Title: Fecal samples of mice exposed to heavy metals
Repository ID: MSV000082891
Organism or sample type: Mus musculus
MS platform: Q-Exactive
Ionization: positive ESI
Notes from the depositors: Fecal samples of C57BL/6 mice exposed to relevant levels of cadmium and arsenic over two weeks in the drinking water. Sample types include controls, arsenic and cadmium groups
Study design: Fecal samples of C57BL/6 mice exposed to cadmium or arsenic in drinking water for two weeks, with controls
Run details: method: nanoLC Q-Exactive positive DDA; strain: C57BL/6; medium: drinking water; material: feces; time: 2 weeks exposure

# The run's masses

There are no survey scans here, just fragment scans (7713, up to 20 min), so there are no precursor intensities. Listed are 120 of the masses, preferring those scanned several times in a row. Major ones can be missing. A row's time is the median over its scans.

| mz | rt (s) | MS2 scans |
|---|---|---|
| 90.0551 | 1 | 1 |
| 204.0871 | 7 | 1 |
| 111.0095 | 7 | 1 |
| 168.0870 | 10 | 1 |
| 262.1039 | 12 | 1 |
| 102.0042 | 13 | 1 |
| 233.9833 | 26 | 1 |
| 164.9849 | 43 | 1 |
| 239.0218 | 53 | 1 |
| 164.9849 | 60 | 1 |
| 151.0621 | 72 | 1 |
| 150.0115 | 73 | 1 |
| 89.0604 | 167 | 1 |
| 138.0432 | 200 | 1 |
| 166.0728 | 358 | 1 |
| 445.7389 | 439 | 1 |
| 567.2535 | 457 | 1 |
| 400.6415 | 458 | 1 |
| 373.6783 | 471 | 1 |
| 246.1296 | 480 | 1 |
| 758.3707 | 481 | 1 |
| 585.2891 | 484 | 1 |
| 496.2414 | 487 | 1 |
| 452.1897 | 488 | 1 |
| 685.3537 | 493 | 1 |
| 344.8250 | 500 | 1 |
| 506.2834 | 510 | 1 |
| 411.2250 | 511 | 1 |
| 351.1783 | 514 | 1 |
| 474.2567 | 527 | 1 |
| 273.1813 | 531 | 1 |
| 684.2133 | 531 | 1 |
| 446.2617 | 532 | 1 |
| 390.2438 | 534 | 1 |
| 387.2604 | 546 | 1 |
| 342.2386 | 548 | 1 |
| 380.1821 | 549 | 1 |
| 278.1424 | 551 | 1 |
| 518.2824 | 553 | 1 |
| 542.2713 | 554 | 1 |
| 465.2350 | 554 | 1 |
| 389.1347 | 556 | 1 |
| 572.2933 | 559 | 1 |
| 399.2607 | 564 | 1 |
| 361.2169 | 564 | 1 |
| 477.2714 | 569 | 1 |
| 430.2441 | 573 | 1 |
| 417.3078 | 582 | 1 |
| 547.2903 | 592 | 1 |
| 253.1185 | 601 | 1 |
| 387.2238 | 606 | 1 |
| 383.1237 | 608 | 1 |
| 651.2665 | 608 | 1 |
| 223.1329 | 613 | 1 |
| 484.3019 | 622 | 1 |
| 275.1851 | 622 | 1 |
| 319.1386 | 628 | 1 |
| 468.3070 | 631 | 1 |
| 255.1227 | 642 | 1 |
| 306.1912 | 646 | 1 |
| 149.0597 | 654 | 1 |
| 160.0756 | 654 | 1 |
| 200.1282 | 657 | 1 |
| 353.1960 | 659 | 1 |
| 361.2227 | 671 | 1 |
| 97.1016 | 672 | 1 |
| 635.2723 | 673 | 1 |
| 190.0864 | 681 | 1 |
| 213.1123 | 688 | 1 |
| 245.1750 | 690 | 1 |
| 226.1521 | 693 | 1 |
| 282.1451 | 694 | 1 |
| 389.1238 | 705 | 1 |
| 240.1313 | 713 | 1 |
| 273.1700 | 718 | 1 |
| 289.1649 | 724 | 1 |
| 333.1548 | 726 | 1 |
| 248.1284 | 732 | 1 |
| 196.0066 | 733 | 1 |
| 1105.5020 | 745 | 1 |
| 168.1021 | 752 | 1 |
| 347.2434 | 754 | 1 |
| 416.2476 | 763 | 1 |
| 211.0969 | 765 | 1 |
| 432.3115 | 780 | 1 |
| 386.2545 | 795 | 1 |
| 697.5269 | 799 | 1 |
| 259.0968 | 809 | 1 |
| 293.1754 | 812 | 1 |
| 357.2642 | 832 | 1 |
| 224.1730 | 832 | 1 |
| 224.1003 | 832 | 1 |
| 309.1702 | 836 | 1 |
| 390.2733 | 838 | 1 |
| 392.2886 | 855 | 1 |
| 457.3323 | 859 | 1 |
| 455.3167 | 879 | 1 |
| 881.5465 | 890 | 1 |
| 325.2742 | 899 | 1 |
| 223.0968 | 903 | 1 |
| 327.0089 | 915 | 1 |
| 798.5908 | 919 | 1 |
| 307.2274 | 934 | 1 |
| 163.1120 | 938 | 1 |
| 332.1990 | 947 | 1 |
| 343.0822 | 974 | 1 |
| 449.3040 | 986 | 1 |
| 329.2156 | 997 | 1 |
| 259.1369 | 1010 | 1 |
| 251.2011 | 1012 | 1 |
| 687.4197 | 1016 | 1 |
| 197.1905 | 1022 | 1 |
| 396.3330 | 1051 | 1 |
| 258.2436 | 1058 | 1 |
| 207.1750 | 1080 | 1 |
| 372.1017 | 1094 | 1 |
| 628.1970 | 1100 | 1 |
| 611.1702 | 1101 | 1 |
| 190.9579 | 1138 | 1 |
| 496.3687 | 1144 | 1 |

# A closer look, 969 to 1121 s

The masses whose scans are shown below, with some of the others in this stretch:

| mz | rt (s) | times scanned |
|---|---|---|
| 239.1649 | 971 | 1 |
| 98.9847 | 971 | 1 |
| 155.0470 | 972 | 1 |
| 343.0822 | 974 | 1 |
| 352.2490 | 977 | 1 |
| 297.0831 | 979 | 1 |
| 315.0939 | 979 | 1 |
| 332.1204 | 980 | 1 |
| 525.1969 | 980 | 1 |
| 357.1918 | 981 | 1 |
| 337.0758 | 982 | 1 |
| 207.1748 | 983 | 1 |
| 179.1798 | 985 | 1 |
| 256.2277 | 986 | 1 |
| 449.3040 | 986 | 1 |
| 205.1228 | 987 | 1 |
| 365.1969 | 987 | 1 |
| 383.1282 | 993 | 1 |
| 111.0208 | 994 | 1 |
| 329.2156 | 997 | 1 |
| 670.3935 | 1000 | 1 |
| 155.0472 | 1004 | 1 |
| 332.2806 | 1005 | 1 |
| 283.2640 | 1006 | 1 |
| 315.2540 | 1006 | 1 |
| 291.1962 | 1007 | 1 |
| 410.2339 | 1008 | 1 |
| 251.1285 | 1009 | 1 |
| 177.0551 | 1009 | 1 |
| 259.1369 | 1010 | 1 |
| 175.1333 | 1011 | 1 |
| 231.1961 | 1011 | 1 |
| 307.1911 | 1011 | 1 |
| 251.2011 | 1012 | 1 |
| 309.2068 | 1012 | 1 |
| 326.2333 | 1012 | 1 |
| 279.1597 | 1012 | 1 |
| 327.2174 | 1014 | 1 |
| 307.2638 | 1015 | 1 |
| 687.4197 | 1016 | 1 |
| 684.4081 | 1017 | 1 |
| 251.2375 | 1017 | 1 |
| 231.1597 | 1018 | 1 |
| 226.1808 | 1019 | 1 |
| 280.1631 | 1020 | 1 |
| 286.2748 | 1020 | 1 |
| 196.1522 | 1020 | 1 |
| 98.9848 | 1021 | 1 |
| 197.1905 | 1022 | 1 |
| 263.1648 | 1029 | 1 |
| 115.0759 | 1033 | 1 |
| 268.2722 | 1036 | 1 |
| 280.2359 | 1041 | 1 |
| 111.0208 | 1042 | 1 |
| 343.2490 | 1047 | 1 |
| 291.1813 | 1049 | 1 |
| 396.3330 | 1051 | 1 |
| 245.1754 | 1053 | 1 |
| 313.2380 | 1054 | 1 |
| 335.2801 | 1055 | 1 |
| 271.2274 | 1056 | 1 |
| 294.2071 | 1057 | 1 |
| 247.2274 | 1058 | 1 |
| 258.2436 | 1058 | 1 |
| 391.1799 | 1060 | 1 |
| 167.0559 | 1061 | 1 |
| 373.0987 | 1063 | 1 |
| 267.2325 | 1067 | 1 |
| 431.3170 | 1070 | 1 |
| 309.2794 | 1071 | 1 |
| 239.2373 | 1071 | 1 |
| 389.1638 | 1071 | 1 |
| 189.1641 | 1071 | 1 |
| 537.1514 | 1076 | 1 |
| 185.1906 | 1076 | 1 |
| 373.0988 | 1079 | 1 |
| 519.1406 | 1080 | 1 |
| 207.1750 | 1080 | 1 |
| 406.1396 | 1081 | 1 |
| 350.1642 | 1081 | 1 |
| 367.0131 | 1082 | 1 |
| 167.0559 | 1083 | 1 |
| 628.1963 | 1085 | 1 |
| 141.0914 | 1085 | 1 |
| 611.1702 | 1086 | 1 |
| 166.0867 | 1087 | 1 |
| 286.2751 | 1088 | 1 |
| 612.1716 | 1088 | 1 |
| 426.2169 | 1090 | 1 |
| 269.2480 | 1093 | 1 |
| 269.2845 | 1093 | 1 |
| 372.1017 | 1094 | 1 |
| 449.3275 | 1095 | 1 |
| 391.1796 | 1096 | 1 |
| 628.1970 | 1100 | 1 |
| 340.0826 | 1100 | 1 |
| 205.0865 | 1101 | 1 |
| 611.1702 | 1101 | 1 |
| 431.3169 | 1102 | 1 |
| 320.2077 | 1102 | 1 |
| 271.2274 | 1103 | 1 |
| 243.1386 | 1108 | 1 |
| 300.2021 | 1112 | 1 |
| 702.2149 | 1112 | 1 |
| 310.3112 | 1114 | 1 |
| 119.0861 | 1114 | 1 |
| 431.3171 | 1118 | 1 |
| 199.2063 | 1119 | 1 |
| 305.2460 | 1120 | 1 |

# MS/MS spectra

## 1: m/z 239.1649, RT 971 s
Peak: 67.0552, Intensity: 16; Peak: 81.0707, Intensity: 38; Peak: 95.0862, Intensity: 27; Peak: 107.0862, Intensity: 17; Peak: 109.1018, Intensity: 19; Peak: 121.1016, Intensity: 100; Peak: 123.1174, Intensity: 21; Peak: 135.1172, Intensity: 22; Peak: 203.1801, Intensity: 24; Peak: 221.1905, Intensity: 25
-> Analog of FA 12:3; mass difference +44.0262, +C2H4O. 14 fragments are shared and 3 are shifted. That gives C14H22O3 ([M+H]+). The formula is firmer than the structure.
Assigned peaks: 135.1172 = C10H15+ | 121.1016 = C9H13+ | 109.1018 = C8H13+ | 107.0862 = C8H11+ | 95.0862 = C7H11+ | 81.0707 = C6H9+ | 67.0552 = C5H7+

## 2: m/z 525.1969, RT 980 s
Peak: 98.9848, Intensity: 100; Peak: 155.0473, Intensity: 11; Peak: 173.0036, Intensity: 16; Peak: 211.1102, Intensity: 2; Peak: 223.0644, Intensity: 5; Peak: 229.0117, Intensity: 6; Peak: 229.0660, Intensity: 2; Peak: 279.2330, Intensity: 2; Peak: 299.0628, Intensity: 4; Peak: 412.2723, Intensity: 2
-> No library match. Formula candidates: C19H34N4O11P+ 0.12.

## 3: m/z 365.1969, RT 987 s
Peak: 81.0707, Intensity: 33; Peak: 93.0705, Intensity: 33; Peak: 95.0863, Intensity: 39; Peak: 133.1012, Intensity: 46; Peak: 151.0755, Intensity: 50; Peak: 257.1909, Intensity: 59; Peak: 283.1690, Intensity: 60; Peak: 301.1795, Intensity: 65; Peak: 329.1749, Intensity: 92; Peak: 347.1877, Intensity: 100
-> C20H29O6+; most likely C20H28O6 as [M+H]+. No structure assigned. (p = 0.84).
Assigned peaks: 347.1877 = C20H27O5+ | 329.1749 = C20H25O4+ | 257.1909 = C18H25O+ | 151.0755 = C9H11O2+ | 133.1012 = C10H13+ | 95.0863 = C7H11+ | 93.0705 = C7H9+ | 81.0707 = C6H9+

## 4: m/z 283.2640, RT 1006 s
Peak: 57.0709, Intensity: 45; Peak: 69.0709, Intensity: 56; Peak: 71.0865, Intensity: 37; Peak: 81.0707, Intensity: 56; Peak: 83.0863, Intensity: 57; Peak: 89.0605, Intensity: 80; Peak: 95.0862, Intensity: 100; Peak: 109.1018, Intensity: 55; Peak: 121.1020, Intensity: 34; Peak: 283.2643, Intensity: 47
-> C18H35O2+; most likely C18H34O2 as [M+H]+. No structure assigned. (p = 0.82).
Assigned peaks: 283.2643 = precursor | 121.1020 = C9H13+ | 109.1018 = C8H13+ | 95.0862 = C7H11+ | 83.0863 = C6H11+ | 81.0707 = C6H9+ | 71.0865 = C5H11+ | 69.0709 = C5H9+ | 57.0709 = C4H9+

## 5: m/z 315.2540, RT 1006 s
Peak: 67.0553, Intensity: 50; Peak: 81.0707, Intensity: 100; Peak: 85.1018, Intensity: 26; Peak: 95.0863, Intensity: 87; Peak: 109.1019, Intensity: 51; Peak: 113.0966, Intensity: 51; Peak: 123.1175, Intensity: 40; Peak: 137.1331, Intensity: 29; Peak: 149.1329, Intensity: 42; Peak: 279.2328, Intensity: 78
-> C18H35O4+; most likely C18H34O4 as [M+H]+. No structure assigned. (p = 0.78).
Assigned peaks: 279.2328 = C18H31O2+ | 149.1329 = C11H17+ | 137.1331 = C10H17+ | 123.1175 = C9H15+ | 113.0966 = C7H13O+ | 109.1019 = C8H13+ | 95.0863 = C7H11+ | 85.1018 = C6H13+ | 81.0707 = C6H9+ | 67.0553 = C5H7+
Candidates for C18H34O4 [M+H]+, with the chance of each: 0.10 18-hydroxy-(9,10)-epoxy-octadecanoate, O=C(O)CCCCCCCC1OC1CCCCCCCCO | 0.90 something else

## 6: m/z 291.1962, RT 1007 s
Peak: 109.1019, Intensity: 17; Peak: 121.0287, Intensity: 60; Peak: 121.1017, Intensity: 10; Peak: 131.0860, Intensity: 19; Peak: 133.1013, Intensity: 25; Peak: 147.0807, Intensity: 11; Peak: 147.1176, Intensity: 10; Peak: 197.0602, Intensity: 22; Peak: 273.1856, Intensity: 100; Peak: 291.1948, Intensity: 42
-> Composition C18H27O3+; not identified further. (p = 1.00).
Assigned peaks: 291.1948 = precursor | 273.1856 = C18H25O2+ | 147.1176 = C11H15+ | 147.0807 = C10H11O+ | 133.1013 = C10H13+ | 131.0860 = C10H11+ | 121.1017 = C9H13+ | 121.0287 = C7H5O2+ | 109.1019 = C8H13+

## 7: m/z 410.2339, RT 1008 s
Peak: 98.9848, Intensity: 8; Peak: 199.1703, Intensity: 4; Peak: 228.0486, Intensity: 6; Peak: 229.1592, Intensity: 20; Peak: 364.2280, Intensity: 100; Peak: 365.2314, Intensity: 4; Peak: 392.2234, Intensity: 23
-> C25H32NO4+; most likely C25H31NO4 as [M+H]+. No structure assigned. (p = 0.90).
Assigned peaks: 392.2234 = C25H30NO3+ | 364.2280 = C24H30NO2+ | 229.1592 = C16H21O+

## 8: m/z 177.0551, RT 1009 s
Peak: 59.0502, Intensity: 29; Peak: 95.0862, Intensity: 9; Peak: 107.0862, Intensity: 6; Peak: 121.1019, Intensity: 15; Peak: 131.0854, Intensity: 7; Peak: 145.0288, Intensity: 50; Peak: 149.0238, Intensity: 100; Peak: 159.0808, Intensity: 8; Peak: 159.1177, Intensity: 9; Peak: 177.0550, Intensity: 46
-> Composition C10H9O3+; not identified further. (p = 0.96).
Assigned peaks: 177.0550 = precursor | 149.0238 = C8H5O3+ | 145.0288 = C9H5O2+
Candidates for C10H10O4 [M+H-H2O]+, with the chance of each: 0.14 Monoethyl phthalate, CCOC(=O)c1ccccc1C(=O)O | 0.86 something else

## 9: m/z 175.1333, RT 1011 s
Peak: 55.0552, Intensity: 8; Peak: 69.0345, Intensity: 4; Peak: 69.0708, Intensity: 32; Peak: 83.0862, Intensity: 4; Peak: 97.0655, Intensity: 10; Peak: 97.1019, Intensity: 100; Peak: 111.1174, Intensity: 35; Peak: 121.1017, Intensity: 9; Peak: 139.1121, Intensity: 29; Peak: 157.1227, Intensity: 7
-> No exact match. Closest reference: Azelaic acid, O=C(O)CCCCCCCC(=O)O ([M+H]+ 189.1121), shifted by -13.9793 (+H2 -O). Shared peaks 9, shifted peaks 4. That gives C9H18O3 ([M+H]+). Treat the relationship as a lead only.
Assigned peaks: 157.1227 = C9H17O2+ | 139.1121 = C9H15O+ | 121.1017 = C9H13+ | 111.1174 = C8H15+ | 97.1019 = C7H13+ | 83.0862 = C6H11+ | 69.0708 = C5H9+ | 69.0345 = C4H5O+ | 55.0552 = C4H7+

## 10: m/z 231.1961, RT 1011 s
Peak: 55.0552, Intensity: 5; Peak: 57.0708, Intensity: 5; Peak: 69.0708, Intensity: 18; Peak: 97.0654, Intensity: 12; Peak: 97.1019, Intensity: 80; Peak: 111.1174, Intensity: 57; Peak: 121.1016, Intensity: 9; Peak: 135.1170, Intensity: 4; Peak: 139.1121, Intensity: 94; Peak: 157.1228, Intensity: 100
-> C13H27O3+; most likely C13H26O3 as [M+H]+. No structure assigned. (p = 0.99).
Assigned peaks: 157.1228 = C9H17O2+ | 135.1170 = C10H15+ | 121.1016 = C9H13+ | 111.1174 = C8H15+ | 97.1019 = C7H13+ | 97.0654 = C6H9O+ | 69.0708 = C5H9+ | 57.0708 = C4H9+ | 55.0552 = C4H7+

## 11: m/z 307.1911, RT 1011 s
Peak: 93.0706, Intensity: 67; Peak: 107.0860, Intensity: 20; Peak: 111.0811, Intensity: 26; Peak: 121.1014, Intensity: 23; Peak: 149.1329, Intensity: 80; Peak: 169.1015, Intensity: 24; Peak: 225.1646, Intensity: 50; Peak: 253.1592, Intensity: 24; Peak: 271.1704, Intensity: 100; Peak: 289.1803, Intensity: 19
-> Composition C18H27O4+; not identified further. (p = 0.99).
Assigned peaks: 289.1803 = C18H25O3+ | 271.1704 = C18H23O2+ | 253.1592 = C18H21O+ | 225.1646 = C17H21+ | 149.1329 = C11H17+ | 121.1014 = C9H13+ | 111.0811 = C7H11O+ | 107.0860 = C8H11+ | 93.0706 = C7H9+

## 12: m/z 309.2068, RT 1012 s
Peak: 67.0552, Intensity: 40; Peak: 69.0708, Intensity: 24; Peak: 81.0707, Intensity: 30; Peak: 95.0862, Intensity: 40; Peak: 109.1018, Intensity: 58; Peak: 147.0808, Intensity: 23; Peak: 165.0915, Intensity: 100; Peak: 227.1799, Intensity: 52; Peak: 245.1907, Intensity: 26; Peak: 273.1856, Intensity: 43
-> Composition C18H29O4+; not identified further. (p = 0.99).
Assigned peaks: 273.1856 = C18H25O2+ | 245.1907 = C17H25O+ | 227.1799 = C17H23+ | 165.0915 = C10H13O2+ | 147.0808 = C10H11O+ | 109.1018 = C8H13+ | 95.0862 = C7H11+ | 81.0707 = C6H9+ | 69.0708 = C5H9+ | 67.0552 = C5H7+

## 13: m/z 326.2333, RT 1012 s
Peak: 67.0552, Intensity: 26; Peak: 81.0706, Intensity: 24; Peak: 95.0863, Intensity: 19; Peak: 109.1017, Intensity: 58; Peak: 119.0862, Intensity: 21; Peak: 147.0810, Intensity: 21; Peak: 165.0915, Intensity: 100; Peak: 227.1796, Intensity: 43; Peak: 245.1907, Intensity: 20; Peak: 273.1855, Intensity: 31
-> C18H32NO4+; most likely C18H28O4 as [M+NH4]+. No structure assigned. (p = 0.94).
Assigned peaks: 273.1855 = C18H25O2+ | 245.1907 = C17H25O+ | 227.1796 = C17H23+ | 165.0915 = C10H13O2+ | 147.0810 = C10H11O+ | 119.0862 = C9H11+ | 109.1017 = C8H13+ | 95.0863 = C7H11+ | 81.0706 = C6H9+ | 67.0552 = C5H7+

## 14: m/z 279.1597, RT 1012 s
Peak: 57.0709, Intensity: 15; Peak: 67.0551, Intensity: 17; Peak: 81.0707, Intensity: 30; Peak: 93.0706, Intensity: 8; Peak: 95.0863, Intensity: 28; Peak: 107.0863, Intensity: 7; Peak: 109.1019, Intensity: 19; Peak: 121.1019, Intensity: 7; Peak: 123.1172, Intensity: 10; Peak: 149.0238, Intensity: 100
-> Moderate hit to Dibutyl phthalate, CCCCOC(=O)c1ccccc1C(=O)OCCCC; C16H22O4 as [M+H]+. The formula is firmer than the structure.
Assigned peaks: 149.0238 = C8H5O3+ | 123.1172 = C9H15+ | 121.1019 = C9H13+ | 109.1019 = C8H13+ | 95.0863 = C7H11+ | 93.0706 = C7H9+ | 81.0707 = C6H9+ | 67.0551 = C5H7+

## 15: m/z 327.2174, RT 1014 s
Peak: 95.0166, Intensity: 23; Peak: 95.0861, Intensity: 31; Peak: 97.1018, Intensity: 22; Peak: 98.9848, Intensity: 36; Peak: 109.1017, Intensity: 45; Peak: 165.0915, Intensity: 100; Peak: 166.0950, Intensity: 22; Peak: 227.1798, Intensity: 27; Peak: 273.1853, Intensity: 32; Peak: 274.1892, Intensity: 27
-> C18H31O5+; most likely C18H30O5 as [M+H]+. No structure assigned. (p = 0.96).
Assigned peaks: 273.1853 = C18H25O2+ | 227.1798 = C17H23+ | 165.0915 = C10H13O2+ | 109.1017 = C8H13+ | 97.1018 = C7H13+ | 95.0861 = C7H11+

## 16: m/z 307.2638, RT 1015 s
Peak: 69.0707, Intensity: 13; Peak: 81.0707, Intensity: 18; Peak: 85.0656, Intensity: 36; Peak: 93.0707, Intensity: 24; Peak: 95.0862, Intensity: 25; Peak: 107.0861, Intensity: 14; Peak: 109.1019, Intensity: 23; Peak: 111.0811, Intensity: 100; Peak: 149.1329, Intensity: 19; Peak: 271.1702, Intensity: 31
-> Composition C20H35O2+; not identified further. (p = 1.00).
Assigned peaks: 149.1329 = C11H17+ | 111.0811 = C7H11O+ | 109.1019 = C8H13+ | 107.0861 = C8H11+ | 95.0862 = C7H11+ | 93.0707 = C7H9+ | 85.0656 = C5H9O+ | 81.0707 = C6H9+ | 69.0707 = C5H9+

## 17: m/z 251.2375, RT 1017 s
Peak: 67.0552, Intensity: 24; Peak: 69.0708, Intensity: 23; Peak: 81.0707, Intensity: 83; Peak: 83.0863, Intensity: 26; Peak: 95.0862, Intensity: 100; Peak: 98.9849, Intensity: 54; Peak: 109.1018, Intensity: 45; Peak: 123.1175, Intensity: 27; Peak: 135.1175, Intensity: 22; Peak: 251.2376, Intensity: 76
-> Composition C17H31O+; not identified further. (p = 1.00).
Assigned peaks: 251.2376 = precursor | 135.1175 = C10H15+ | 123.1175 = C9H15+ | 109.1018 = C8H13+ | 95.0862 = C7H11+ | 83.0863 = C6H11+ | 81.0707 = C6H9+ | 69.0708 = C5H9+ | 67.0552 = C5H7+

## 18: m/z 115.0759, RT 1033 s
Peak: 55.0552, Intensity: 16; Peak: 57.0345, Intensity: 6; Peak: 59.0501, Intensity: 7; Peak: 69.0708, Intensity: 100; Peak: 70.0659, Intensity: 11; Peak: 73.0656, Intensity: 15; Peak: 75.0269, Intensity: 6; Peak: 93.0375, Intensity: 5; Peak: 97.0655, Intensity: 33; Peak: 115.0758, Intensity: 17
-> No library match. No confident formula. Mass differences fit H2O to 97.0655, C2H2O to 73.0656, CH2O2 to 69.0708, C2H4O2 to 55.0552. Small ions: 97.0655 C6H9O+, 73.0656 C4H9O+, 70.0659 C4H8N+, 69.0708 C5H9+, 59.0501 C3H7O+, 57.0345 C3H5O+, 55.0552 C4H7+.

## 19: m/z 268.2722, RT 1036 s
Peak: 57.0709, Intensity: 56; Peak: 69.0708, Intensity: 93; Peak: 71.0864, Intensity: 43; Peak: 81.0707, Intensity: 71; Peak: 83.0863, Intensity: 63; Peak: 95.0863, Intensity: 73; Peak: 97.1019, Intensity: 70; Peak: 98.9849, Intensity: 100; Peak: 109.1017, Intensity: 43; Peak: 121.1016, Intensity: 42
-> Ion formula probably C18H35O+. The selected precursor is its M+1 isotope peak. (p = 0.88)

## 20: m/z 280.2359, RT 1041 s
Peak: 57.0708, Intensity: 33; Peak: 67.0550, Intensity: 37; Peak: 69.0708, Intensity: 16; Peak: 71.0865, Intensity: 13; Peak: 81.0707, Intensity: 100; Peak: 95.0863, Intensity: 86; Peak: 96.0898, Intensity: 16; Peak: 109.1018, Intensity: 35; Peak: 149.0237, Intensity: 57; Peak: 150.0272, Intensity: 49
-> Composition C18H31O2+; not identified further. The selected precursor is its M+1 isotope peak. (p = 0.95)

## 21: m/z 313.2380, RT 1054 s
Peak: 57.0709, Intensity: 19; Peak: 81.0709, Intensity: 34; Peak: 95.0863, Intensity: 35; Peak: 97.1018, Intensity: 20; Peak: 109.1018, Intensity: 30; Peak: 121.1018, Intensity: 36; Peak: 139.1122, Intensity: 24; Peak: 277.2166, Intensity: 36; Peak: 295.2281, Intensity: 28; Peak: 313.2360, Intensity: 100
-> Level 3: related to the [M+H-H2O]+ ion of 8-hydroxy-8-(3-octyloxiran-2-yl)octanoic acid, CCCCCCCCC1OC1C(O)CCCCCCC(=O)O, with +O (+15.9949 Da). (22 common, 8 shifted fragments) That gives C18H33O4+. Suggests an extra oxygen (hydroxylated or oxidized form). The link is tentative.
Assigned peaks: 313.2360 = precursor | 295.2281 = C18H31O3+ | 277.2166 = C18H29O2+ | 139.1122 = C9H15O+ | 121.1018 = C9H13+ | 109.1018 = C8H13+ | 97.1018 = C7H13+ | 95.0863 = C7H11+ | 81.0709 = C6H9+ | 57.0709 = C4H9+

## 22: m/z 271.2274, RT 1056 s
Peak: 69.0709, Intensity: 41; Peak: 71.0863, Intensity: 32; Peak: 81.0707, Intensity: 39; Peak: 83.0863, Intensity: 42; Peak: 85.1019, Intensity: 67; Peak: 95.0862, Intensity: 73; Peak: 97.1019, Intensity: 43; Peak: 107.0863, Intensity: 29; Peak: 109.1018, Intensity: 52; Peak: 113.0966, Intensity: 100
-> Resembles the [M+H-H2O]+ spectrum of 9,10-Dihydroxystearic acid (CCCCCCCCC(O)C(O)CCCCCCCC(=O)O, m/z 299.2581); the precursor differs by -C2H4. 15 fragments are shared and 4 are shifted. Ion formula C16H31O3+. The link is tentative.
Assigned peaks: 113.0966 = C7H13O+ | 109.1018 = C8H13+ | 97.1019 = C7H13+ | 95.0862 = C7H11+ | 85.1019 = C6H13+ | 83.0863 = C6H11+ | 81.0707 = C6H9+ | 71.0863 = C5H11+ | 69.0709 = C5H9+

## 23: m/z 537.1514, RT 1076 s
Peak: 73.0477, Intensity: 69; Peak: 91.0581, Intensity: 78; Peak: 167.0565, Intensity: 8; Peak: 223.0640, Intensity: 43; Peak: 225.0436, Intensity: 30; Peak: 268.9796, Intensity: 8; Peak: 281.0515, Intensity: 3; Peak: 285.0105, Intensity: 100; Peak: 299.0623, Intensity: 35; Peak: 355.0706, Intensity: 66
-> Reads as siloxane background ion. (p = 0.95)

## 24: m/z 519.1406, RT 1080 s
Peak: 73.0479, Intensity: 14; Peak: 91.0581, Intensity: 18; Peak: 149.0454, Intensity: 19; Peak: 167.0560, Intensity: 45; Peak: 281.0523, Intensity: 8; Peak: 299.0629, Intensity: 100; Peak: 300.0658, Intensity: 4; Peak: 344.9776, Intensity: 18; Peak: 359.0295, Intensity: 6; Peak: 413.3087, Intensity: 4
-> Reads as siloxane background ion. (p = 0.95)

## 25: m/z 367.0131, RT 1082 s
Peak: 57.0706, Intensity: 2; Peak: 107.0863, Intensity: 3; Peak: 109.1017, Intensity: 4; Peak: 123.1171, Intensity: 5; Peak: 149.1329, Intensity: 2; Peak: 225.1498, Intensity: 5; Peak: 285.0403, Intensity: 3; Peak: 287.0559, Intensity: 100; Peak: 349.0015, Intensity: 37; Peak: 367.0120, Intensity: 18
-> C15H11O9S+; most likely C15H10O9S as [M+H]+. No structure assigned. (p = 0.94).
Assigned peaks: 367.0120 = precursor | 349.0015 = C15H9O8S+ | 287.0559 = C15H11O6+

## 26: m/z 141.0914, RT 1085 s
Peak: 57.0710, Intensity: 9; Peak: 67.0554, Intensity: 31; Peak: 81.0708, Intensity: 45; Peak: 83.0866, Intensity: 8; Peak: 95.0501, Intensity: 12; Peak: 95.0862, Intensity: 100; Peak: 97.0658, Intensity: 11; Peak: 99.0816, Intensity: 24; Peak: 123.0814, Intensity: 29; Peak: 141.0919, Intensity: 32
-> C8H13O2+; most likely C8H12O2 as [M+H]+. No structure assigned. (p = 0.79).
Assigned peaks: 141.0919 = precursor | 123.0814 = C8H11O+ | 99.0816 = C6H11O+ | 97.0658 = C6H9O+ | 95.0862 = C7H11+ | 95.0501 = C6H7O+ | 83.0866 = C6H11+ | 81.0708 = C6H9+ | 67.0554 = C5H7+ | 57.0710 = C4H9+

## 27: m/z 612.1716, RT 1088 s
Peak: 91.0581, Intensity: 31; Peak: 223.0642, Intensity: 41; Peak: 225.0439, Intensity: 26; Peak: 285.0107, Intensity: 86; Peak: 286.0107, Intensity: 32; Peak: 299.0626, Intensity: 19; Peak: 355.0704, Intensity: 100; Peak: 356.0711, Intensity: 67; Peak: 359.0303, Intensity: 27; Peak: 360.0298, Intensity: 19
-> Reads as siloxane background ion. (p = 0.95)

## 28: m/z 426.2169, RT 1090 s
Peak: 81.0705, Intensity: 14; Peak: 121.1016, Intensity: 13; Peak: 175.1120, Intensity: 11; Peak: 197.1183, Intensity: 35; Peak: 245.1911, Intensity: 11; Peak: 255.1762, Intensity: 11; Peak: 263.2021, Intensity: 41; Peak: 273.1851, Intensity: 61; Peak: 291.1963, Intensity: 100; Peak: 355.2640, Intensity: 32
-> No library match. No confident formula. Small ions: 121.1016 C9H13+, 81.0705 C6H9+.

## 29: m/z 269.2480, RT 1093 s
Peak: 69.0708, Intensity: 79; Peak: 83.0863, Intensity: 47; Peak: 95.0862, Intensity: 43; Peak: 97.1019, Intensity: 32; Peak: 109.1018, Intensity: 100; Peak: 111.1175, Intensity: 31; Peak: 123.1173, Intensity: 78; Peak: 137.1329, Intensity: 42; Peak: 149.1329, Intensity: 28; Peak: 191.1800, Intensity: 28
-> Level 3: related to FA 16:1, with +CH2 (+14.0157 Da). (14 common, 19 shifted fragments) Formula C17H32O2, [M+H]+. Probably one more CH2 (methylated form or homolog); the site is not known. The link is tentative.
Assigned peaks: 191.1800 = C14H23+ | 137.1329 = C10H17+ | 123.1173 = C9H15+ | 111.1175 = C8H15+ | 109.1018 = C8H13+ | 97.1019 = C7H13+ | 95.0862 = C7H11+ | 83.0863 = C6H11+ | 69.0708 = C5H9+

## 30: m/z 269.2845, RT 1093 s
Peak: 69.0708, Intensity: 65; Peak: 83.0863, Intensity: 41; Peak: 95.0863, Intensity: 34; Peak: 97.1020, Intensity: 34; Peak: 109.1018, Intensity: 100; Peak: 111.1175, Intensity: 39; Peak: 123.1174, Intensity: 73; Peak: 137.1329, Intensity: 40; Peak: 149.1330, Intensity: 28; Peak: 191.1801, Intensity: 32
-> C18H37O+; most likely C18H36O as [M+H]+. No structure assigned. (p = 0.92).
Assigned peaks: 137.1329 = C10H17+ | 123.1174 = C9H15+ | 111.1175 = C8H15+ | 109.1018 = C8H13+ | 97.1020 = C7H13+ | 95.0863 = C7H11+ | 83.0863 = C6H11+ | 69.0708 = C5H9+

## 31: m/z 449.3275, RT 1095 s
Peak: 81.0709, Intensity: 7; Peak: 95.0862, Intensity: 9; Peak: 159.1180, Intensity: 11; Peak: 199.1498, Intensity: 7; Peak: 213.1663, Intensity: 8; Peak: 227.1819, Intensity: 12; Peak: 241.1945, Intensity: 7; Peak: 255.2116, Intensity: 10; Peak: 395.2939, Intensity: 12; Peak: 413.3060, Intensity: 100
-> Composition C27H45O5+; not identified further. (p = 0.99). Class: Steroids and steroid derivatives.
Assigned peaks: 413.3060 = C27H41O3+ | 255.2116 = C19H27+ | 199.1498 = C15H19+ | 159.1180 = C12H15+ | 95.0862 = C7H11+ | 81.0709 = C6H9+

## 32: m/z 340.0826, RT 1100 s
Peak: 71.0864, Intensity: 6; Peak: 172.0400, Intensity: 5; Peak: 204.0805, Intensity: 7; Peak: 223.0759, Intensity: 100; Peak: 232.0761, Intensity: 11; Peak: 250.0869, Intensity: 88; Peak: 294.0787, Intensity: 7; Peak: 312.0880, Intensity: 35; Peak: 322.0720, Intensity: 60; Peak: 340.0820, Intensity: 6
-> C18H14NO6+; most likely C18H13NO6 as [M+H]+. No structure assigned. (p = 0.85).
Assigned peaks: 340.0820 = precursor | 322.0720 = C18H12NO5+ | 312.0880 = C17H14NO5+ | 294.0787 = C17H12NO4+ | 250.0869 = C16H12NO2+ | 232.0761 = C16H10NO+ | 223.0759 = C15H11O2+ | 172.0400 = C10H6NO2+
Candidates for C18H13NO6 [M+H]+, with the chance of each: 0.19 O=C(O)c1ccc2c(c1)C(=O)N(C(Cc1ccccc1)C(=O)O)C2=O | 0.10 3,4-bis(4-hydroxyphenyl)-1H-pyrrole-2,5-dicarboxylic acid, O=C(O)c1[nH]c(C(=O)O)c(-c2ccc(O)cc2)c1-c1ccc(O)cc1 | 0.71 something else

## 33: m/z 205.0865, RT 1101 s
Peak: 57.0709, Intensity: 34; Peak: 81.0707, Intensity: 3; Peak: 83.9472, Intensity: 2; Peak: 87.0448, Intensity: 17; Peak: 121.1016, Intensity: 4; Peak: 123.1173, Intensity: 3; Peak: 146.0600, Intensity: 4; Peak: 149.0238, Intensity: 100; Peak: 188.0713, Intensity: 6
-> Composition C12H13O3+; not identified further. (p = 1.00).
Assigned peaks: 149.0238 = C8H5O3+ | 87.0448 = C4H7O2+ | 57.0709 = C4H9+

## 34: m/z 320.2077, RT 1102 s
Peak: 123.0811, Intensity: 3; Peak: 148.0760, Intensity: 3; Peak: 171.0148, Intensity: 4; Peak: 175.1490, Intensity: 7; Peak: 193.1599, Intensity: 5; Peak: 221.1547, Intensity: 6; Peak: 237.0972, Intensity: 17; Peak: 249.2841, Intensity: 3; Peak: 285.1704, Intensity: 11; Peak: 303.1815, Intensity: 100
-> Formula only (level 4): ion C15H30NO6+; adduct uncertain.
Assigned peaks: 303.1815 = C15H27O6+ | 285.1704 = C15H25O5+ | 221.1547 = C14H21O2+ | 193.1599 = C13H21O+ | 175.1490 = C13H19+

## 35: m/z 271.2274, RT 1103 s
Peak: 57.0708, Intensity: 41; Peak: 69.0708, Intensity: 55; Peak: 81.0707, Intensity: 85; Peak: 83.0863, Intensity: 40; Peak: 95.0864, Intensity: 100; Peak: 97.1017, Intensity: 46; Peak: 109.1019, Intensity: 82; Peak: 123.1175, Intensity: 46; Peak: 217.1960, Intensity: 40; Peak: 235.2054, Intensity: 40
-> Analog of 8-hydroxy-8-(3-octyloxiran-2-yl)octanoic acid (CCCCCCCCC1OC1C(O)CCCCCCC(=O)O); mass difference -44.0262, -C2H4O. (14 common, 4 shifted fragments) Formula C16H30O3, [M+H]+. The formula is firmer than the structure.
Assigned peaks: 217.1960 = C16H25+ | 123.1175 = C9H15+ | 109.1019 = C8H13+ | 97.1017 = C7H13+ | 95.0864 = C7H11+ | 83.0863 = C6H11+ | 81.0707 = C6H9+ | 69.0708 = C5H9+ | 57.0708 = C4H9+

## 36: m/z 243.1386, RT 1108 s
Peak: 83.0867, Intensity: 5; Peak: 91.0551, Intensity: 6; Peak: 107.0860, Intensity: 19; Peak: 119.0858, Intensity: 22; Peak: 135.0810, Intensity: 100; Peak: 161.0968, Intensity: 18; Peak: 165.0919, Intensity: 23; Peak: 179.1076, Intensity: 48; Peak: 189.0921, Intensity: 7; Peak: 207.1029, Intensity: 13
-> C16H19O2+; most likely C16H18O2 as [M+H]+. No structure assigned. (p = 0.88).
Assigned peaks: 189.0921 = C12H13O2+ | 179.1076 = C11H15O2+ | 165.0919 = C10H13O2+ | 161.0968 = C11H13O+ | 135.0810 = C9H11O+ | 119.0858 = C9H11+ | 107.0860 = C8H11+ | 91.0551 = C7H7+ | 83.0867 = C6H11+
Candidates for C16H18O2 [M+H]+, with the chance of each: 0.14 1-methyl-3-[2-(3-methylphenoxy)ethoxy]benzene, Cc1cccc(OCCOc2cccc(C)c2)c1 | 0.86 something else

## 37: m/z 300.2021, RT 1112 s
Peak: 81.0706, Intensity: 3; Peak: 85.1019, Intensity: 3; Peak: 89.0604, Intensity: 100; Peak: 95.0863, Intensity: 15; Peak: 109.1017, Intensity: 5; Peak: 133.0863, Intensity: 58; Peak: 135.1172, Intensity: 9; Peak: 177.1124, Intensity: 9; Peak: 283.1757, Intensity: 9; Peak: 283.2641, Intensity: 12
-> Best structure, with high confidence: Hexaethylene glycol, OCCOCCOCCOCCOCCOCCO (C12H26O7, [M+NH4]+). (p = 0.90).
Assigned peaks: 283.1757 = C12H27O7+ | 135.1172 = C10H15+ | 133.0863 = C6H13O3+ from *CCOCCOCCO | 109.1017 = C8H13+ | 95.0863 = C7H11+ | 89.0604 = C4H9O2+ from *CCOCCO
Candidates for C12H26O7 [M+NH4]+, with the chance of each: 0.90 Hexaethylene glycol, OCCOCCOCCOCCOCCOCCO | 0.10 something else

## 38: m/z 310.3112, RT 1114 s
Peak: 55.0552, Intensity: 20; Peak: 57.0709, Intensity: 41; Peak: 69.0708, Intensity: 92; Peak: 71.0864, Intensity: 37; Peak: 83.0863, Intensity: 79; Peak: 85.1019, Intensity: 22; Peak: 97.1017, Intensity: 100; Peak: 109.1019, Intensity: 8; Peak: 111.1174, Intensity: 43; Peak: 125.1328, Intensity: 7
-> Composition C20H40NO+; not identified further. (p = 1.00).
Assigned peaks: 125.1328 = C9H17+ | 111.1174 = C8H15+ | 109.1019 = C8H13+ | 97.1017 = C7H13+ | 85.1019 = C6H13+ | 83.0863 = C6H11+ | 71.0864 = C5H11+ | 69.0708 = C5H9+ | 57.0709 = C4H9+ | 55.0552 = C4H7+

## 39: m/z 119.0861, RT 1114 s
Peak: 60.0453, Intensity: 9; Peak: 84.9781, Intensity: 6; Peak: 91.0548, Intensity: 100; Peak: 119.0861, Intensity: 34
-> Composition C9H11+; not identified further. (p = 0.95).
Assigned peaks: 119.0861 = precursor | 91.0548 = C7H7+

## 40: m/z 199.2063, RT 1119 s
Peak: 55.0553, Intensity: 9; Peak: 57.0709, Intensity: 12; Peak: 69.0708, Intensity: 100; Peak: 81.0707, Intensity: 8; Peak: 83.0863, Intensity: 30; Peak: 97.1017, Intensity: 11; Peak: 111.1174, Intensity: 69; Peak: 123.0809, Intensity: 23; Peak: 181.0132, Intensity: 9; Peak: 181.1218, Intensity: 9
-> C13H27O+; most likely C13H26O as [M+H]+. No structure assigned. (p = 0.96).
Assigned peaks: 111.1174 = C8H15+ | 97.1017 = C7H13+ | 83.0863 = C6H11+ | 81.0707 = C6H9+ | 69.0708 = C5H9+ | 57.0709 = C4H9+ | 55.0553 = C4H7+

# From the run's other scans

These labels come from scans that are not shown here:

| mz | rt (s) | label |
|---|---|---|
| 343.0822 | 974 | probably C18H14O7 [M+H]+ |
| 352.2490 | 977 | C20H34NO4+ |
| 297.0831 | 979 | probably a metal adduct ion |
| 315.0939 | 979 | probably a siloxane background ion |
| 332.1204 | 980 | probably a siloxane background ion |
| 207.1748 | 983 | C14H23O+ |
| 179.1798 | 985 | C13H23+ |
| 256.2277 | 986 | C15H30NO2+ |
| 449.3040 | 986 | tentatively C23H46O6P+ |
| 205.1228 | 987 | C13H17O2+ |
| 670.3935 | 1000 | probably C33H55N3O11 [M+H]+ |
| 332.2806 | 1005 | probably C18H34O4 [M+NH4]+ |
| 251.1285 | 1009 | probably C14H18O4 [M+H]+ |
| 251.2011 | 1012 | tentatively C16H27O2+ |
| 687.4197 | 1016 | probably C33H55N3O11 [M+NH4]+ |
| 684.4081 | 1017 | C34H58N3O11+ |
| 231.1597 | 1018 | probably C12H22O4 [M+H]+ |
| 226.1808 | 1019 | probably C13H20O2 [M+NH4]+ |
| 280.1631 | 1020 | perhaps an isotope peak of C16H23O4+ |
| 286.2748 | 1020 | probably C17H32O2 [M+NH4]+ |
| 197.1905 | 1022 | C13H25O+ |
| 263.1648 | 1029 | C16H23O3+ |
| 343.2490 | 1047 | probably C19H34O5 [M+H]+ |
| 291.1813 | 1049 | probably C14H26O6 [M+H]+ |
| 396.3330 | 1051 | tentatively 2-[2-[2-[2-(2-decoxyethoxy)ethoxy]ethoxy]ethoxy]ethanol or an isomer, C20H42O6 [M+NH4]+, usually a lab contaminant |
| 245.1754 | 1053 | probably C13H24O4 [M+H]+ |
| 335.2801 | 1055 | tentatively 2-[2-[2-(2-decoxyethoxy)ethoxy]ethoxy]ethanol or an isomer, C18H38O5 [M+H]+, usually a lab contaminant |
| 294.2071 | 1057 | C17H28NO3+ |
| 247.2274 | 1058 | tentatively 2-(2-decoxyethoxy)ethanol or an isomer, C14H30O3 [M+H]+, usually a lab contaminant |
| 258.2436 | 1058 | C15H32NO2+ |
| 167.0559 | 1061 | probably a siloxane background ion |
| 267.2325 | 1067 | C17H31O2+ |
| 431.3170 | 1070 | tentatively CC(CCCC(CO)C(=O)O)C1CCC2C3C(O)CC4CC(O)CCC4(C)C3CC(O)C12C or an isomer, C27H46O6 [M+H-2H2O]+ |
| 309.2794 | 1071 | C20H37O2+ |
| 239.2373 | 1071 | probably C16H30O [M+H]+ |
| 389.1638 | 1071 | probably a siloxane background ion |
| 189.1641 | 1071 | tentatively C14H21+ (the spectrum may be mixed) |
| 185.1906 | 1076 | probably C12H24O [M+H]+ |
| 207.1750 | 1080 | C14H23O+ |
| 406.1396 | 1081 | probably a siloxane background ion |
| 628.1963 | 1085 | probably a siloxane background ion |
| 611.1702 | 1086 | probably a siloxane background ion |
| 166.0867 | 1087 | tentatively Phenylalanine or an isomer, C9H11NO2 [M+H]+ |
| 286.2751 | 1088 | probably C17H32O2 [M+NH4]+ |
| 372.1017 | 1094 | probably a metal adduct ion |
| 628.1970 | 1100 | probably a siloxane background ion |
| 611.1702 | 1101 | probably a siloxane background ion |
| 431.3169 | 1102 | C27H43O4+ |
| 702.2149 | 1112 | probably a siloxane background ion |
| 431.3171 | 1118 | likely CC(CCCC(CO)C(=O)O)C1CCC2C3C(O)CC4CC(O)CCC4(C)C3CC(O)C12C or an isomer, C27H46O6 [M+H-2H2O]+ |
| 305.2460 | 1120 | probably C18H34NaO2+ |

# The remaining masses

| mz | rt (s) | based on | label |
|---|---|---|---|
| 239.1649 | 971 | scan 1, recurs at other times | probably C14H22O3 [M+H]+ (perhaps background, or a peak's tail) |
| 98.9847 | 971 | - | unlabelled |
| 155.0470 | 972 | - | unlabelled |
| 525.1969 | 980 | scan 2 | unlabelled |
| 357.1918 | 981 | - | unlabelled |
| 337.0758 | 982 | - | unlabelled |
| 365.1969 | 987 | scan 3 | probably C20H28O6 [M+H]+ |
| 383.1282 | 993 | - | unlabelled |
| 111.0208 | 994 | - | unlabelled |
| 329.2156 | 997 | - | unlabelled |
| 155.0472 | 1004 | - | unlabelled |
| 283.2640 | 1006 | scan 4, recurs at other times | probably C18H34O2 [M+H]+ (perhaps background, or a peak's tail) |
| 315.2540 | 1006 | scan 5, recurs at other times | probably C18H34O4 [M+H]+ (perhaps background, or a peak's tail) |
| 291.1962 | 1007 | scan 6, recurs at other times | C18H27O3+ (perhaps background, or a peak's tail) |
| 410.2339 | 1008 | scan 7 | probably C25H31NO4 [M+H]+ |
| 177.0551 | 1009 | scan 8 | C10H9O3+ |
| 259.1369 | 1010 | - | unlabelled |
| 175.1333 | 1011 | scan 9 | probably C9H18O3 [M+H]+ |
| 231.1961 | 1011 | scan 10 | probably C13H26O3 [M+H]+ |
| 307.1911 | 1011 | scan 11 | C18H27O4+ |
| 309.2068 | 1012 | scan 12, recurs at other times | C18H29O4+ (perhaps background, or a peak's tail) |
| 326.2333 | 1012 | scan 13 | probably C18H28O4 [M+NH4]+ |
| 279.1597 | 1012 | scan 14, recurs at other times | tentatively Dibutyl phthalate or an isomer, C16H22O4 [M+H]+, usually a lab contaminant (perhaps background, or a peak's tail) |
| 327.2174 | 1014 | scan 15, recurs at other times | probably C18H30O5 [M+H]+ (perhaps background, or a peak's tail) |
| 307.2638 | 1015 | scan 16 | C20H35O2+ |
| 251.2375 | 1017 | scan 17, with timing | probably [M+H-H2O]+ of the molecule that gives 286.2748 (C17H32O2) |
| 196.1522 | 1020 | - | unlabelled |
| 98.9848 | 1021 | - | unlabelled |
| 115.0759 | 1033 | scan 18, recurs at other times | unlabelled (perhaps background, or a peak's tail) |
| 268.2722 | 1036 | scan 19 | perhaps an isotope peak of C18H35O+ |
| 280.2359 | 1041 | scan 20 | perhaps an isotope peak of C18H31O2+ |
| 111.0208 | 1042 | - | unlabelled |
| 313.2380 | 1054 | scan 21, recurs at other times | C18H33O4+ (perhaps background, or a peak's tail) |
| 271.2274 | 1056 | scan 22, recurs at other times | C16H31O3+ (perhaps background, or a peak's tail) |
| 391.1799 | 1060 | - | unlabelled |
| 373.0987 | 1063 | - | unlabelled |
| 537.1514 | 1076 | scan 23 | probably a siloxane background ion |
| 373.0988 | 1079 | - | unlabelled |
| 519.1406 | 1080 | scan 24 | probably a siloxane background ion |
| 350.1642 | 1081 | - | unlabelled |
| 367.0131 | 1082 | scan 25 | probably C15H10O9S [M+H]+ |
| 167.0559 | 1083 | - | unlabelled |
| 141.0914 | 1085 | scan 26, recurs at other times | probably C8H12O2 [M+H]+ (perhaps background, or a peak's tail) |
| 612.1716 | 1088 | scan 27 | probably a siloxane background ion |
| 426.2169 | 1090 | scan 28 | unlabelled |
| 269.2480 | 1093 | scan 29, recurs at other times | probably C17H32O2 [M+H]+ (perhaps background, or a peak's tail) |
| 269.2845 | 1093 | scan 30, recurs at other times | probably C18H36O [M+H]+ (perhaps background, or a peak's tail) |
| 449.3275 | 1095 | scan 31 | C27H45O5+ |
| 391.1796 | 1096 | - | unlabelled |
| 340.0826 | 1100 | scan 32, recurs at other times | probably C18H13NO6 [M+H]+ (perhaps background, or a peak's tail) |
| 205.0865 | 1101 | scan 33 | C12H13O3+ |
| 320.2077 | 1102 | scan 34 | C15H30NO6+ |
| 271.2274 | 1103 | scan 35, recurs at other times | probably C16H30O3 [M+H]+ (perhaps background, or a peak's tail) |
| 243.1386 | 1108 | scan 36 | probably C16H18O2 [M+H]+ |
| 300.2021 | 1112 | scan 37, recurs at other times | Hexaethylene glycol, C12H26O7 [M+NH4]+, usually a lab contaminant (perhaps background, or a peak's tail) |
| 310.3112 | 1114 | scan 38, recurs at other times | C20H40NO+ (perhaps background, or a peak's tail) |
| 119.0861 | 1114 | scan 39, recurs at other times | C9H11+ (perhaps background, or a peak's tail) |
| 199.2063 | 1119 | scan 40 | probably C13H26O [M+H]+ |

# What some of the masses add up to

- At 1020 s, 2 masses probably come from one molecule, C17H32O2: 286.2748 [M+NH4]+ and 251.2375 [M+H-H2O]+.